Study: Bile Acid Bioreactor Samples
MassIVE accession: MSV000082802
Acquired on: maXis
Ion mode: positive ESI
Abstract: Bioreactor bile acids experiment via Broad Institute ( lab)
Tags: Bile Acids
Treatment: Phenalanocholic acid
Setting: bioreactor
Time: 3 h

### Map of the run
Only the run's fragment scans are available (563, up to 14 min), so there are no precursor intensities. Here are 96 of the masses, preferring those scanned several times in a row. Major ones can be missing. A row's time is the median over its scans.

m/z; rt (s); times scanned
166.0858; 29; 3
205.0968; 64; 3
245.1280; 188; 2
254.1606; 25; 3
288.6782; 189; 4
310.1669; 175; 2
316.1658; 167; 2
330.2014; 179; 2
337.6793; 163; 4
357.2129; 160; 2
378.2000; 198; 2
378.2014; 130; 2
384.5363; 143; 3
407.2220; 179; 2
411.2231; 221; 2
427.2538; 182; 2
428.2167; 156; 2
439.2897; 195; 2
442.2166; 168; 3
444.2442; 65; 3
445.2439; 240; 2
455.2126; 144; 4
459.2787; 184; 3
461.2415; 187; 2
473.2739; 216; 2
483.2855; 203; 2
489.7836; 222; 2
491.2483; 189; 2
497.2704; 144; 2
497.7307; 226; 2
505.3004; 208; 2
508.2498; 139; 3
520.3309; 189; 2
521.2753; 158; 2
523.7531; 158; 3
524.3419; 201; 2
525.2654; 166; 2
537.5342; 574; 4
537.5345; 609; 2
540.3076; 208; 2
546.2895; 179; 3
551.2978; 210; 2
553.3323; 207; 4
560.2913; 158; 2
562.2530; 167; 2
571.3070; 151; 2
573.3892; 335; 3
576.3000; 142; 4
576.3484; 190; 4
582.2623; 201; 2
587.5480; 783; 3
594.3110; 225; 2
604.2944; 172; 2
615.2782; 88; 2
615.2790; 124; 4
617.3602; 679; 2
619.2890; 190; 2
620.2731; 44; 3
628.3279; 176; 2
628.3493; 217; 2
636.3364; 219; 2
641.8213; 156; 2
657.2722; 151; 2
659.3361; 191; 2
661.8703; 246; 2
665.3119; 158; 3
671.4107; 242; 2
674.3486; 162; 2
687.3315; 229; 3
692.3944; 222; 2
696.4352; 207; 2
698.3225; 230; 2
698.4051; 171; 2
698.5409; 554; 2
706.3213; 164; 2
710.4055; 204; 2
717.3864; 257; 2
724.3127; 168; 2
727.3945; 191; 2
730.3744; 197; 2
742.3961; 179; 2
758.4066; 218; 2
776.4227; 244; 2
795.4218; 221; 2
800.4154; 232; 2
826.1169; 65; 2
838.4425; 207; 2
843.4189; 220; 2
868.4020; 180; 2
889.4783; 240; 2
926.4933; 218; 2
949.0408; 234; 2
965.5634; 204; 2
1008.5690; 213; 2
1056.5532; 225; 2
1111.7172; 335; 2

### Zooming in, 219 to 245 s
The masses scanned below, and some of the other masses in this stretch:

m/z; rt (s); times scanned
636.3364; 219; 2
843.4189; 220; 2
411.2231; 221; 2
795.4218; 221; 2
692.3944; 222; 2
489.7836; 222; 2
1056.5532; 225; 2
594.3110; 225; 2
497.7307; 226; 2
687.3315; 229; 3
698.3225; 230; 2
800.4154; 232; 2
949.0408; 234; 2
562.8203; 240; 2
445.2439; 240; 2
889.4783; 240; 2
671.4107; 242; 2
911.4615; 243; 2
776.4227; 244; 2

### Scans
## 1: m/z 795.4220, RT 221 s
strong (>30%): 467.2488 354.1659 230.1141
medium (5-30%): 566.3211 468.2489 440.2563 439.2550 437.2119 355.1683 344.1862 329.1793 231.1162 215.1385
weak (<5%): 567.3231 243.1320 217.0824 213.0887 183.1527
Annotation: C36H59N8O12+; most likely C36H58N8O12 as [M+H]+. No structure assigned.
Ranked candidates for C36H58N8O12 [M+H]+:
  CCC(C)C(NC(=O)C(CCC(=O)O)NC(=O)C(CC(C)C)NC(=O)C1CCC(=O)N1)C(=O)NC(C(=O)N1CCCC1C(=O)NC(CC(N)=O)C(=O)O)C(C)C (in silico) (0.08)
  CCC(C)C(NC(=O)C1CCC(=O)N1)C(=O)NC(CCC(=O)O)C(=O)NC(C(=O)NC(C(=O)N1CCCC1C(=O)NC(CC(N)=O)C(=O)O)C(C)C)C(C)CC (in silico) (0.03)
  not listed (0.89)

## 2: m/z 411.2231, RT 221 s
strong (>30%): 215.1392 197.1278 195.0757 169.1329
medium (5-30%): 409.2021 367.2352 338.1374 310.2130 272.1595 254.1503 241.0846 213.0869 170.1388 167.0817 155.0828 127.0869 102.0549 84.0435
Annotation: Mass differences fit CO2 to 367.2352. By mass alone: 102.0549 C4H8NO2+. Formula candidates: C19H31N4O6+ 0.09.

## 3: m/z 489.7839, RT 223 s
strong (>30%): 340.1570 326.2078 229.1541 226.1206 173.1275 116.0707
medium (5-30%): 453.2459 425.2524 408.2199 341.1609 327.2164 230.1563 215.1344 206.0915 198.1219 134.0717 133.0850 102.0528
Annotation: By mass alone: 116.0707 C5H10NO2+.

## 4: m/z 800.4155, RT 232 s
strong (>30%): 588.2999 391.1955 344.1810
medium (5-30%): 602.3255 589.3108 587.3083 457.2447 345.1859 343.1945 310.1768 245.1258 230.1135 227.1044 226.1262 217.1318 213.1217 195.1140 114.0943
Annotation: C39H58N7O11+; most likely C39H57N7O11 as [M+H]+. No structure assigned. Class: Carboxylic acids and derivatives. A better scan would help confirm this.
Assigned peaks:
  195.1140 C10H15N2O2+

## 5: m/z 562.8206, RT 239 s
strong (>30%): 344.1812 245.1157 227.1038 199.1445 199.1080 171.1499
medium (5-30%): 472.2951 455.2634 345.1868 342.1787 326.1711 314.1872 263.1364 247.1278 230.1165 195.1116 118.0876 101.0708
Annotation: By mass alone: 118.0876 C5H12NO2+, 101.0708 C4H9N2O+.

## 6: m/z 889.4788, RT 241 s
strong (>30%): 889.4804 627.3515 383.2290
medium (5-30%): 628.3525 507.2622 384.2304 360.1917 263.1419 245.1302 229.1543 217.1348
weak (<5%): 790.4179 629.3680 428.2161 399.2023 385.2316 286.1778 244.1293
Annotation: [M+H]+ of C46H64N8O10; a weak lead is CCC(C)C(NC(=O)C1CCCN1C(=O)CNC(=O)C1CCCN1C(=O)C(Cc1ccccc1)NC(=O)C1CCCN1C(=O)C(Cc1ccc(O)cc1)NC(=O)C(N)C(C)C)C(=O)O or something close to it. Class: Carboxylic acids and derivatives.
Ranked candidates for C46H64N8O10 [M+H]+:
  CCC(C)C(NC(=O)C1CCCN1C(=O)CNC(=O)C1CCCN1C(=O)C(Cc1ccccc1)NC(=O)C1CCCN1C(=O)C(Cc1ccc(O)cc1)NC(=O)C(N)C(C)C)C(=O)O (0.38)
  not listed (0.62)
Assigned peaks:
  217.1348 C13H17N2O+
  889.4804 precursor

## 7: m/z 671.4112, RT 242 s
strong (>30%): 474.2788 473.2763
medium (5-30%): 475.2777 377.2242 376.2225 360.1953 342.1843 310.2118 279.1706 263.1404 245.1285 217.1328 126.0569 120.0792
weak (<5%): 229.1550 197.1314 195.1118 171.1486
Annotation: [M+H]+ of C35H54N6O7; a weak lead is CC(C)CC(NC(=O)C(Cc1ccccc1)NC(=O)C1CCCN1C(=O)C1CCCN1C(=O)C(NC(=O)C(N)C(C)C)C(C)C)C(=O)O or something close to it. Class: Polypeptides.
Assigned peaks:
  120.0792 C8H10N+
  171.1486 C9H19N2O+
  197.1314 C15H17+
  217.1328 C13H17N2O+
  229.1550 C11H21N2O3+
  245.1285 C14H17N2O2+
  279.1706 C15H23N2O3+
  475.2777 C26H39N2O6+

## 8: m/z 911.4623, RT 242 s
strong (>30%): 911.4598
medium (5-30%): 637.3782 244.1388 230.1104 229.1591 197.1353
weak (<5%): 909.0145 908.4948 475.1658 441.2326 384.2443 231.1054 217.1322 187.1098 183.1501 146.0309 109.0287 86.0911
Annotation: Appears at about the same time as scan 6, and the two masses fit one molecule, C46H64N8O10, as [M+H]+ there and [M+Na]+ here. [M+Na]+ of C46H64N8O10; a weak lead is CCC(C)C(NC(=O)C1CCCN1C(=O)CNC(=O)C1CCCN1C(=O)C(Cc1ccccc1)NC(=O)C1CCCN1C(=O)C(Cc1ccc(O)cc1)NC(=O)C(N)C(C)C)C(=O)O or something close to it. Class: Carboxylic acids and derivatives. Another ion of the same compound would help confirm this.
Assigned peaks:
  109.0287 C6H5O2+
  183.1501 C10H19N2O+
  229.1591 C16H21O+
  911.4598 precursor

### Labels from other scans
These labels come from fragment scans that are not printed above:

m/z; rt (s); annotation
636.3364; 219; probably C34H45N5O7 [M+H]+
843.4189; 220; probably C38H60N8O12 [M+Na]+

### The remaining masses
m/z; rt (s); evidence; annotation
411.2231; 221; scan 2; not assigned
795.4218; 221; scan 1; probably C36H58N8O12 [M+H]+
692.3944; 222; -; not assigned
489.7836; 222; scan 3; not assigned
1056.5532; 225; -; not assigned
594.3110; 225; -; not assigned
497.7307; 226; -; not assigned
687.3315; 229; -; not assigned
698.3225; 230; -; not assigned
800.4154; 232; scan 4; probably C39H57N7O11 [M+H]+
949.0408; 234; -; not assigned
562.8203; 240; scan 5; not assigned
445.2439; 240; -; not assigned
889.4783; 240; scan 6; tentatively CCC(C)C(NC(=O)C1CCCN1C(=O)CNC(=O)C1CCCN1C(=O)C(Cc1ccccc1)NC(=O)C1CCCN1C(=O)C(Cc1ccc(O)cc1)NC(=O)C(N)C(C)C)C(=O)O or an isomer, C46H64N8O10 [M+H]+
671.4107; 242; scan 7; tentatively CC(C)CC(NC(=O)C(Cc1ccccc1)NC(=O)C1CCCN1C(=O)C1CCCN1C(=O)C(NC(=O)C(N)C(C)C)C(C)C)C(=O)O or an isomer, C35H54N6O7 [M+H]+
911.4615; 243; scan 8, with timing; probably [M+Na]+ of the molecule that gives 889.4783 (C46H64N8O10)
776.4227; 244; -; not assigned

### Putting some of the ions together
- At 240 s, 2 masses probably come from one molecule, tentatively CCC(C)C(NC(=O)C1CCCN1C(=O)CNC(=O)C1CCCN1C(=O)C(Cc1ccccc1)NC(=O)C1CCCN1C(=O)C(Cc1ccc(O)cc1)NC(=O)C(N)C(C)C)C(=O)O or an isomer (C46H64N8O10): 889.4783 [M+H]+ and 911.4615 [M+Na]+.